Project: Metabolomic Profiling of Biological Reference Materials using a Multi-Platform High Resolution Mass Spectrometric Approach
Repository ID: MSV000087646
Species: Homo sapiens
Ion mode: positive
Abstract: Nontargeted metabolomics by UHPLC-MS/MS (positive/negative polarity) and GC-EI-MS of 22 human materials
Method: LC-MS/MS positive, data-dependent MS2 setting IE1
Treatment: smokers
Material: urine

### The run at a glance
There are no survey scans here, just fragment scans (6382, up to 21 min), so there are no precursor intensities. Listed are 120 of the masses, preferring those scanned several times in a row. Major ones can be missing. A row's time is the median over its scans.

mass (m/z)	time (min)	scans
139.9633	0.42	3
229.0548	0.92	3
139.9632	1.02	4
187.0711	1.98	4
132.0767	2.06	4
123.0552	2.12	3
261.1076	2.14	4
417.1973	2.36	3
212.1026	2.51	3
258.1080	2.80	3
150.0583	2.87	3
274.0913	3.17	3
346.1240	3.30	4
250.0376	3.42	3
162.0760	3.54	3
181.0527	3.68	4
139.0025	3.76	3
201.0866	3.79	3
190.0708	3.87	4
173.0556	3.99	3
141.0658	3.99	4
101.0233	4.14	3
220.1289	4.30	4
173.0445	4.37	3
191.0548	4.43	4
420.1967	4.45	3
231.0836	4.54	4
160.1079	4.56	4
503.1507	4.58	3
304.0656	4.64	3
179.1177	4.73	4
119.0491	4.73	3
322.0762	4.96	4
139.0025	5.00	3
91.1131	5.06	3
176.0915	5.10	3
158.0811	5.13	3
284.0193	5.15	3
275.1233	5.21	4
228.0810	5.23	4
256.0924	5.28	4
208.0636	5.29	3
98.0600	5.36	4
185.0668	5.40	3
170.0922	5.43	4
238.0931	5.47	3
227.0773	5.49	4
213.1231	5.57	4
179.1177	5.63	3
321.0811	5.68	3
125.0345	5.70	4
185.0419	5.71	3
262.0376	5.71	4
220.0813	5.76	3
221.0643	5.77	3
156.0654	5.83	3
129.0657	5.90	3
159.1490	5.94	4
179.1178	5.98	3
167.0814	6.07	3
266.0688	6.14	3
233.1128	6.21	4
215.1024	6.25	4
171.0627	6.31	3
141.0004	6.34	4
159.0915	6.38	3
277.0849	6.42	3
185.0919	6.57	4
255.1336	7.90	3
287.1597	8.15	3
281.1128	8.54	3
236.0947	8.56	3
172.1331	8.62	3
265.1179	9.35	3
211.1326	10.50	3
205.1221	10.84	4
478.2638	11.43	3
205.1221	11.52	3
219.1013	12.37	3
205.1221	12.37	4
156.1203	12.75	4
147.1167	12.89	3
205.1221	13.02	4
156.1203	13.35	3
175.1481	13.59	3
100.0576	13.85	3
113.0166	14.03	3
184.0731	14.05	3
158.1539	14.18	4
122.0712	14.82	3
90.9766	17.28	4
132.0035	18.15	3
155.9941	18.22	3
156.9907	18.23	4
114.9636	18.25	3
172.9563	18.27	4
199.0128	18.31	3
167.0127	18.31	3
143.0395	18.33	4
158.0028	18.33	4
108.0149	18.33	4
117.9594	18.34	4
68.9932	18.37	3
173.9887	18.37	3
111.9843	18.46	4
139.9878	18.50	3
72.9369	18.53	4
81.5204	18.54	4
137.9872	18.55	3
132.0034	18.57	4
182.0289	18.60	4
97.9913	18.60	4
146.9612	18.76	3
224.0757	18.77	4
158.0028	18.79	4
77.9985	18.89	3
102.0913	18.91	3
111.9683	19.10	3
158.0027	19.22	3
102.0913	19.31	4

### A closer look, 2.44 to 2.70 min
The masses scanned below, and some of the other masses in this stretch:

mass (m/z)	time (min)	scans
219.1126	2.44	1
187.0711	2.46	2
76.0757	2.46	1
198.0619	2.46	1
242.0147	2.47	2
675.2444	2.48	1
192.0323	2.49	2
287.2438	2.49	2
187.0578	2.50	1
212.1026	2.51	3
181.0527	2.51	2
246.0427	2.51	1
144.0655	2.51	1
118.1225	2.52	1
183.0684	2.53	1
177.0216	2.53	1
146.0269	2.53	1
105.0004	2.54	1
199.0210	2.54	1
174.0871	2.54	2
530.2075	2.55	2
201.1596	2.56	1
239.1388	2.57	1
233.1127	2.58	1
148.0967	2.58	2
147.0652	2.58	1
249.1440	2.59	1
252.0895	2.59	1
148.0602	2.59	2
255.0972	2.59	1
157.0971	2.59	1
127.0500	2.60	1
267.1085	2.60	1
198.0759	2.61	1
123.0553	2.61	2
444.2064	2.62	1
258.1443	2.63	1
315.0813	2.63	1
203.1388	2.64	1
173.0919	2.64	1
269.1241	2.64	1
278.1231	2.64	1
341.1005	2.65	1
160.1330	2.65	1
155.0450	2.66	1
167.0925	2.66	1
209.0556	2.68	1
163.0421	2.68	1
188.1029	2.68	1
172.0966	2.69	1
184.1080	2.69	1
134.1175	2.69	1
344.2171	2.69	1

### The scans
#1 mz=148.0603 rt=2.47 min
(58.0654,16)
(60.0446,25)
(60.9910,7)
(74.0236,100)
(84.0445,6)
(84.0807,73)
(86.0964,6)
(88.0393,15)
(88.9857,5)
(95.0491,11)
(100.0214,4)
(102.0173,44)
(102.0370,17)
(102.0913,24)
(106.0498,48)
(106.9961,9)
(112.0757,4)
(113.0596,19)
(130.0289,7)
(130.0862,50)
C5H10NO4+; most likely C5H9NO4 as [M+H]+. No structure assigned.

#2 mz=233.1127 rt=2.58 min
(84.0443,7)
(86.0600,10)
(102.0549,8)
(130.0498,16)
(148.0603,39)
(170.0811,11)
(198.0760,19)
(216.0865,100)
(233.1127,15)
Tentatively 2-(4-aminobutanoylamino)pentanedioic acid, NCCCC(=O)NC(CCC(=O)O)C(=O)O (C9H16N2O5, [M+H]+). Class: Carboxylic acids and derivatives.
Candidates for C9H16N2O5 [M+H]+, with the chance of each: 0.61 2-(4-aminobutanoylamino)pentanedioic acid, NCCCC(=O)NC(CCC(=O)O)C(=O)O; 0.04 gamma-Glutamyl-GABA, NC(CCC(=O)NCCCC(=O)O)C(=O)O; 0.35 something else
Annotated peaks: 84.0443 C4H6NO+; 86.0600 C4H8NO+; 102.0549 C4H8NO2+; 130.0498 C5H8NO3+; 148.0603 C5H10NO4+ (loss of C4H7NO); 170.0811 C8H12NO3+ (loss of CH5NO2); 198.0760 C9H12NO4+ (loss of H2O + NH3); 216.0865 C9H14NO5+ (loss of NH3); 233.1127 C9H17N2O5+ (precursor)

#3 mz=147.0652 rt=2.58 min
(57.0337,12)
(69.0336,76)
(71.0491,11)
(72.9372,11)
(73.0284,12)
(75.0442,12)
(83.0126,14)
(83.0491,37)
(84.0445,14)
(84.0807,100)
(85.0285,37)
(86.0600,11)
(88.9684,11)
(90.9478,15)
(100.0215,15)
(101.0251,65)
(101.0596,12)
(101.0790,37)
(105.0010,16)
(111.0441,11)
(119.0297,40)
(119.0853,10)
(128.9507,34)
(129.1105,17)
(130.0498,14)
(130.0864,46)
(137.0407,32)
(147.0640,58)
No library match. No confident formula. Losses from the precursor: 2 H2O to 111.0441, CH2O2 to 101.0596, CH2O2 + H2O to 83.0491. By mass alone: 101.0596 C5H9O2+, 86.0600 C4H8NO+, 85.0285 C4H5O2+, 84.0807 C5H10N+, 84.0445 C4H6NO+, 83.0491 C5H7O+, 75.0442 C3H7O2+, 73.0284 C3H5O2+, 71.0491 C4H7O+, 69.0336 C4H5O+, 57.0337 C3H5O+. Possible markers: 84.0807 (lysine or pipecolate immonium).

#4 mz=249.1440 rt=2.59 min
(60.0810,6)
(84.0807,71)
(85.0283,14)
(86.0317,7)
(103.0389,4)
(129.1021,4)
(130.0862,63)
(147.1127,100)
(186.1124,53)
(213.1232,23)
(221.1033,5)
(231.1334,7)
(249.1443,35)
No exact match. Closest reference: C4:0 N-Acyl Lysine, CCCC(=O)NCCCCC(N)C(=O)O ([M+H]+ 217.1547), shifted by +31.9898 (+O2). Formula C10H20N2O5, [M+H]+. The scaffold is a hypothesis.
Annotated peaks: 84.0807 C5H10N+; 103.0389 C4H7O3+; 129.1021 C6H13N2O+; 130.0862 C6H12NO2+; 147.1127 C6H15N2O2+; 186.1124 C9H16NO3+ (loss of CH5NO2); 213.1232 C10H17N2O3+ (loss of 2 H2O); 231.1334 C10H19N2O4+ (loss of H2O); 249.1443 C10H21N2O5+ (precursor)

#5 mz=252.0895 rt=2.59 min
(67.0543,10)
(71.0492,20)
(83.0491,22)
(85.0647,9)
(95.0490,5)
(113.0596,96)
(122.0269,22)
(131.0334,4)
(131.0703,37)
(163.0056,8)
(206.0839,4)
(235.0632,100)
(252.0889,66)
C9H18NO5S+; most likely C9H17NO5S as [M+H]+. No structure assigned. Class: Carboxylic acids and derivatives.
Annotated peaks: 67.0543 C5H7+; 71.0492 C4H7O+; 83.0491 C5H7O+; 85.0647 C5H9O+; 95.0490 C6H7O+; 113.0596 C6H9O2+; 122.0269 C3H8NO2S+; 131.0334 C5H7O4+; 131.0703 C6H11O3+; 163.0056 C5H7O4S+ (loss of C4H11NO); 206.0839 C8H16NO3S+ (loss of CH2O2); 235.0632 C9H15O5S+ (loss of NH3); 252.0889 C9H18NO5S+ (precursor)

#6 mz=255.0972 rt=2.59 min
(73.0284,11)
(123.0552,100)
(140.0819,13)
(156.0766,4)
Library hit: Nicotinamide riboside; C11H15N2O5; [M]+; NC(=O)c1ccc[n+](C2OC(CO)C(O)C2O)c1. Class: Organooxygen compounds.
Annotated peaks: 73.0284 C3H5O2+; 123.0552 C6H7N2O+

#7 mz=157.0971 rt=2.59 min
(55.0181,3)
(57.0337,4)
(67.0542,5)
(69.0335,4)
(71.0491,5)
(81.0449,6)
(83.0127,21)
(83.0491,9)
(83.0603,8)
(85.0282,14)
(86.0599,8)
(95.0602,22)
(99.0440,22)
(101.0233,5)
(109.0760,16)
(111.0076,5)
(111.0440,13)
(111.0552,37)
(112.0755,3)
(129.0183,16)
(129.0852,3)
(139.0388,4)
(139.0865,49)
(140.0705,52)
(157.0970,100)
Composition C7H13N2O2+; not identified further.
Annotated peaks: 55.0181 C3H3O+; 57.0337 C3H5O+; 67.0542 C5H7+ (loss of C2H6N2O2); 69.0335 C4H5O+ (loss of C3H8N2O); 71.0491 C4H7O+ (loss of C3H6N2O); 81.0449 C4H5N2+ (loss of C3H8O2); 83.0127 C4H3O2+ (loss of C3H10N2); 83.0491 C5H7O+ (loss of C2H6N2O); 83.0603 C4H7N2+ (loss of C3H6O2); 85.0282 C4H5O2+ (loss of C3H8N2); 86.0599 C4H8NO+ (loss of C3H5NO); 95.0602 C5H7N2+ (loss of C2H6O2); 99.0440 C5H7O2+ (loss of C2H6N2); 109.0760 C6H9N2+ (loss of CH4O2); 111.0440 C6H7O2+ (loss of CH6N2); 111.0552 C5H7N2O+ (loss of C2H6O); 112.0755 C6H10NO+ (loss of CH3NO); 139.0865 C7H11N2O+ (loss of H2O); 140.0705 C7H10NO2+ (loss of NH3); 157.0970 C7H13N2O2+ (precursor)

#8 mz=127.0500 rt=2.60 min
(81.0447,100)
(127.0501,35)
Composition C5H7N2O2+; not identified further.
Annotated peaks: 81.0447 C4H5N2+ (loss of CH2O2); 127.0501 C5H7N2O2+ (precursor)

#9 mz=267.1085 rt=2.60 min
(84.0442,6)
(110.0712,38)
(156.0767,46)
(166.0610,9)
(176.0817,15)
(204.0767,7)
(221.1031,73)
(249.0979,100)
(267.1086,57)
Composition C11H15N4O4+; not identified further. Class: Carboxylic acids and derivatives.
Candidates, with the chance of each: 0.06 O=C1CCC(C(=O)NC(Cc2cnc[nH]2)C(=O)O)N1 as [M+H]+; 0.06 Glutamylhistidine, NC(CCC(=O)O)C(=O)NC(Cc1c[nH]cn1)C(=O)O as [M+H-H2O]+; 0.88 something else
Annotated peaks: 84.0442 C4H6NO+; 110.0712 C5H8N3+; 156.0767 C6H10N3O2+; 166.0610 C7H8N3O2+; 176.0817 C9H10N3O+ (loss of C2H5NO3); 204.0767 C10H10N3O2+ (loss of CH5NO2); 221.1031 C10H13N4O2+ (loss of CH2O2); 249.0979 C11H13N4O3+ (loss of H2O); 267.1086 C11H15N4O4+ (precursor)

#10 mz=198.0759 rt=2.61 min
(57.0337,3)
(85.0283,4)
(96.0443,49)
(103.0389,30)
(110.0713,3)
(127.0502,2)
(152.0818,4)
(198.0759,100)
Composition C9H12NO4+; not identified further. Possibly formed in the source.
Annotated peaks: 57.0337 C3H5O+; 85.0283 C4H5O2+; 96.0443 C5H6NO+; 103.0389 C4H7O3+ (loss of C5H5NO); 198.0759 C9H12NO4+ (precursor)

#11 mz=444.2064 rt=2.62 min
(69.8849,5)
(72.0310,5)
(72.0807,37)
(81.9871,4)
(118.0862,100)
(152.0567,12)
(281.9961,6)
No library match. No confident formula. By mass alone: 118.0862 C5H12NO2+, 72.0807 C4H10N+.

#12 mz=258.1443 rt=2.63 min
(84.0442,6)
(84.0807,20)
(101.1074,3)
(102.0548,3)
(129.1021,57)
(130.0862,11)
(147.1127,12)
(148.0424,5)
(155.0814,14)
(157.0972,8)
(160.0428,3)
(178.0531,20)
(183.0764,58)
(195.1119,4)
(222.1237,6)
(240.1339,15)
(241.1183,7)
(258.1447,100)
Composition C11H20N3O4+; not identified further. Class: Carboxylic acids and derivatives.
Annotated peaks: 84.0442 C4H6NO+; 84.0807 C5H10N+; 101.1074 C5H13N2+; 102.0548 C4H8NO2+; 129.1021 C6H13N2O+; 130.0862 C6H12NO2+; 147.1127 C6H15N2O2+; 155.0814 C7H11N2O2+; 157.0972 C7H13N2O2+; 183.0764 C8H11N2O3+ (loss of C3H9NO); 195.1119 C10H15N2O2+ (loss of CH5NO2); 222.1237 C11H16N3O2+ (loss of 2 H2O); 240.1339 C11H18N3O3+ (loss of H2O); 241.1183 C11H17N2O4+ (loss of NH3); 258.1447 C11H20N3O4+ (precursor)

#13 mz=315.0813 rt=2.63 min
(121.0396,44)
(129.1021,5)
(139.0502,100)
Tentative composition C12H15N2O8+.
Annotated peaks: 121.0396 C6H5N2O+; 139.0502 C6H7N2O2+

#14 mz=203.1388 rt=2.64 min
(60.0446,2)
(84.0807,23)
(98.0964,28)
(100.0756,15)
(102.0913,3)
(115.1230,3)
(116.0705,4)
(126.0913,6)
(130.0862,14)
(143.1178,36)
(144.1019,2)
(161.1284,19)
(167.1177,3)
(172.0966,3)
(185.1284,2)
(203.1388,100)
Composition C9H19N2O3+; not identified further. Class: Carboxylic acids and derivatives.
Annotated peaks: 60.0446 C2H6NO+; 84.0807 C5H10N+; 98.0964 C6H12N+; 100.0756 C5H10NO+; 102.0913 C5H12NO+; 115.1230 C6H15N2+ (loss of C3H4O3); 116.0705 C5H10NO2+ (loss of C4H9NO); 126.0913 C7H12NO+ (loss of C2H7NO2); 130.0862 C6H12NO2+ (loss of C3H7NO); 143.1178 C7H15N2O+ (loss of C2H4O2); 144.1019 C7H14NO2+ (loss of C2H5NO); 161.1284 C7H17N2O2+ (loss of C2H2O); 167.1177 C9H15N2O+ (loss of 2 H2O); 172.0966 C8H14NO3+ (loss of CH5N); 185.1284 C9H17N2O2+ (loss of H2O); 203.1388 C9H19N2O3+ (precursor)

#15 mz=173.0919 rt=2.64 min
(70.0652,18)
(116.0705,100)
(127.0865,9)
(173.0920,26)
[M+H]+ of C7H12N2O3: Glycyl-L-proline, NCC(=O)N1CCCC1C(=O)O, or an isomer much like it. Class: Carboxylic acids and derivatives.
Annotated peaks: 70.0652 C4H8N+; 116.0705 C5H10NO2+ (loss of C2H3NO); 127.0865 C6H11N2O+ (loss of CH2O2); 173.0920 C7H13N2O3+ (precursor)

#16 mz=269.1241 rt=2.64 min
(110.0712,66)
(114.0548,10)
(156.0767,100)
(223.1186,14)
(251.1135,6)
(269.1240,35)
C11H16N4O4, seen as [M+H]+. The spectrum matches N-Acetyl-L-carnosine, CC(=O)NCCC(=O)NC(Cc1cnc[nH]1)C(=O)O (MSI level 2). Regioisomers cannot be ruled out by MS2. Belongs to Peptidomimetics.
Annotated peaks: 110.0712 C5H8N3+ histidine immonium; 114.0548 C5H8NO2+ (*C(=O)CCNC(C)=O); 156.0767 C6H10N3O2+ (*NC(Cc1cnc[nH]1)C(=O)O); 223.1186 C10H15N4O2+ (loss of CH2O2); 251.1135 C11H15N4O3+ (loss of H2O); 269.1240 C11H17N4O4+ (precursor)

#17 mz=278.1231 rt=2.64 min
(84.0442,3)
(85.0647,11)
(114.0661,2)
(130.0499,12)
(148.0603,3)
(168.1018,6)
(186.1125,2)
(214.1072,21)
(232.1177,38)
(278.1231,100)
C11H20NO7+; most likely C11H19NO7 as [M+H]+. No structure assigned. Class: Carboxylic acids and derivatives.
Annotated peaks: 84.0442 C4H6NO+; 85.0647 C5H9O+; 130.0499 C5H8NO3+; 148.0603 C5H10NO4+; 168.1018 C9H14NO2+; 186.1125 C9H16NO3+ (loss of C2H4O4); 214.1072 C10H16NO4+ (loss of CH2O2 + H2O); 232.1177 C10H18NO5+ (loss of CH2O2); 278.1231 C11H20NO7+ (precursor)

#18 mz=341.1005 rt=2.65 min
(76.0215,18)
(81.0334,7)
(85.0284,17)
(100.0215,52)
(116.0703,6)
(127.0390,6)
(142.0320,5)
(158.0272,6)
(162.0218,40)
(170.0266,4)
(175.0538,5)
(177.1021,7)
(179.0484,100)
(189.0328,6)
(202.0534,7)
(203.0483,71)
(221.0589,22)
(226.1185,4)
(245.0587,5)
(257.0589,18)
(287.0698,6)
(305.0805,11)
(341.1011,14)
C11H21N2O8S+; most likely C11H20N2O8S as [M+H]+. No structure assigned. Class: Carboxylic acids and derivatives.
Annotated peaks: 76.0215 C2H6NS+; 81.0334 C5H5O+; 85.0284 C4H5O2+; 100.0215 C4H6NS+; 116.0703 C5H10NO2+; 127.0390 C6H7O3+; 142.0320 C6H8NOS+; 158.0272 C6H8NO2S+; 162.0218 C5H8NO3S+; 170.0266 C7H8NO2S+; 175.0538 C6H11N2O2S+; 177.1021 C10H13N2O+; 179.0484 C5H11N2O3S+; 189.0328 C6H9N2O3S+; 202.0534 C8H12NO3S+; 203.0483 C7H11N2O3S+; 221.0589 C7H13N2O4S+; 245.0587 C9H13N2O4S+; 257.0589 C10H13N2O4S+; 287.0698 C11H15N2O5S+ (loss of 3 H2O); 305.0805 C11H17N2O6S+ (loss of 2 H2O); 341.1011 C11H21N2O8S+ (precursor)

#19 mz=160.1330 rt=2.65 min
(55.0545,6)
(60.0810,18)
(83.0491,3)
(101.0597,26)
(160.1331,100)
Composition C8H18NO2+; not identified further.
Annotated peaks: 55.0545 C4H7+; 60.0810 C3H10N+; 83.0491 C5H7O+; 101.0597 C5H9O2+ (loss of C3H9N); 160.1331 C8H18NO2+ (precursor)

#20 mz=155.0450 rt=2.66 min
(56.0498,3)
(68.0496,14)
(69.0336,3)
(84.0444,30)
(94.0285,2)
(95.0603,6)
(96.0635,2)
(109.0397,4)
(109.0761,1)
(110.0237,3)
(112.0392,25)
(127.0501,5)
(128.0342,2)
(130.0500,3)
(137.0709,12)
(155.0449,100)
Composition C6H7N2O3+; not identified further.
Annotated peaks: 56.0498 C3H6N+ (loss of C3HNO3); 68.0496 C4H6N+ (loss of C2HNO3); 69.0336 C4H5O+ (loss of C2H2N2O2); 84.0444 C4H6NO+ (loss of C2HNO2); 94.0285 C5H4NO+ (loss of CH3NO2); 109.0397 C5H5N2O+ (loss of CH2O2); 110.0237 C5H4NO2+ (loss of CH3NO); 112.0392 C5H6NO2+ (loss of HNCO); 127.0501 C5H7N2O2+ (loss of CO); 128.0342 C5H6NO3+ (loss of HCN); 155.0449 C6H7N2O3+ (precursor)

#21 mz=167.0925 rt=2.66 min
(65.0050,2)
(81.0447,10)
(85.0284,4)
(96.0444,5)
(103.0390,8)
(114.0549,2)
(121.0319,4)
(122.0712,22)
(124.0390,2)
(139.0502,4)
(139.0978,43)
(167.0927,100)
C7H11N4O+; most likely C7H10N4O as [M+H]+. No structure assigned.
Candidates for C7H10N4O [M+H]+, with the chance of each: 0.44 4-amino-5-formamidomethyl-2-methylpyrimidine, Cc1ncc(CNC=O)c(N)n1; 0.56 something else
Annotated peaks: 81.0447 C4H5N2+ (loss of C3H6N2O); 96.0444 C5H6NO+ (loss of C2H5N3); 122.0712 C6H8N3+ (loss of CH3NO); 139.0978 C6H11N4+ (loss of CO); 167.0927 C7H11N4O+ (precursor)

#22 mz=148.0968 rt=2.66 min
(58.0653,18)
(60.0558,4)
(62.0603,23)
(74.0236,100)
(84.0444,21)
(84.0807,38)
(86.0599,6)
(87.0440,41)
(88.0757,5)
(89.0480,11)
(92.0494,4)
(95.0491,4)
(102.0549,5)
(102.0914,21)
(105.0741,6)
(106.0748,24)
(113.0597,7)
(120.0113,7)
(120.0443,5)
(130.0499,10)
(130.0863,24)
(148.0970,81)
Composition C6H14NO3+; not identified further. Class: Carboxylic acids and derivatives.
Annotated peaks: 58.0653 C3H8N+ (loss of C3H6O3); 62.0603 C2H8NO+ (loss of C4H6O2); 74.0236 C2H4NO2+ (loss of C4H10O); 84.0444 C4H6NO+; 84.0807 C5H10N+ (loss of CH2O2 + H2O); 86.0599 C4H8NO+ (loss of C2H6O2); 87.0440 C4H7O2+ (loss of C2H7NO); 88.0757 C4H10NO+ (loss of C2H4O2); 95.0491 C6H7O+ (loss of 2 H2O + NH3); 102.0549 C4H8NO2+ (loss of C2H6O); 102.0914 C5H12NO+ (loss of CH2O2); 113.0597 C6H9O2+ (loss of H2O + NH3); 130.0863 C6H12NO2+ (loss of H2O); 148.0970 C6H14NO3+ (precursor)

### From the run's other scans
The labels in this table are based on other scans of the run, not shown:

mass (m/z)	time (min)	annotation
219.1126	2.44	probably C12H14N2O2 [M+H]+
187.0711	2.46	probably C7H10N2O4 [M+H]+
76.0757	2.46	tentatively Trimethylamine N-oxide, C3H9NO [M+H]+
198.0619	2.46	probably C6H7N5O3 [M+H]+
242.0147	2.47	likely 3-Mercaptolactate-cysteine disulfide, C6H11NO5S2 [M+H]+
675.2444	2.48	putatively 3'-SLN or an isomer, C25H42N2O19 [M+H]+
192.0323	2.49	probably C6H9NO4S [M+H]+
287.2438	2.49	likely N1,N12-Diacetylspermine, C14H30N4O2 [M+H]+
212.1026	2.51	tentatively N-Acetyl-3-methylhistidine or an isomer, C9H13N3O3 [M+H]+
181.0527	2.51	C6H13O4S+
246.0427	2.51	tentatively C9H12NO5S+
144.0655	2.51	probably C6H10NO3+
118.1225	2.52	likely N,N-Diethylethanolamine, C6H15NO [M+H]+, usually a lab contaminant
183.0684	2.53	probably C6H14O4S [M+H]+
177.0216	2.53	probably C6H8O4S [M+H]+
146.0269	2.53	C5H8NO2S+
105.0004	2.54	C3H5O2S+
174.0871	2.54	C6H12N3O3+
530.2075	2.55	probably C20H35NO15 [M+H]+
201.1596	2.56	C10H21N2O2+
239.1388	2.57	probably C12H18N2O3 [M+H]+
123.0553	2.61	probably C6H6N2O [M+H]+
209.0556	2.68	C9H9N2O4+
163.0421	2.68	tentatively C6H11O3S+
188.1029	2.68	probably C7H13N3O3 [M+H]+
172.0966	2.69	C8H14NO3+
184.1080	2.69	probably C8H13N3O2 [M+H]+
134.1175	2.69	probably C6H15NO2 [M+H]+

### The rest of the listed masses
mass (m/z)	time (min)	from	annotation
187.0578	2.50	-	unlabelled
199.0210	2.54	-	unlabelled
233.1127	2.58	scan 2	tentatively 2-(4-aminobutanoylamino)pentanedioic acid, C9H16N2O5 [M+H]+
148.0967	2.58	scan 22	C6H14NO3+
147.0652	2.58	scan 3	unlabelled
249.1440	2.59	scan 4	probably C10H20N2O5 [M+H]+
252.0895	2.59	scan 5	probably C9H17NO5S [M+H]+
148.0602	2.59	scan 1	probably C5H9NO4 [M+H]+
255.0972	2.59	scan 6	putatively Nicotinamide riboside, C11H15N2O5 [M]+
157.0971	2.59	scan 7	C7H13N2O2+
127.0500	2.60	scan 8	C5H7N2O2+
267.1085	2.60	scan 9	C11H15N4O4+
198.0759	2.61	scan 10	C9H12NO4+
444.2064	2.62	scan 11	unlabelled
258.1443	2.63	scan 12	C11H20N3O4+
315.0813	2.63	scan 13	tentatively C12H15N2O8+
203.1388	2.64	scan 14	C9H19N2O3+
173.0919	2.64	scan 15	Glycyl-L-proline or an isomer, C7H12N2O3 [M+H]+
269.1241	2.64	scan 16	putatively N-Acetyl-L-carnosine, C11H16N4O4 [M+H]+
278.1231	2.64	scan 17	probably C11H19NO7 [M+H]+
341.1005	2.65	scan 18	probably C11H20N2O8S [M+H]+
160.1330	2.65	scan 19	C8H18NO2+
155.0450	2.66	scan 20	C6H7N2O3+
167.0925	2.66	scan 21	probably C7H10N4O [M+H]+
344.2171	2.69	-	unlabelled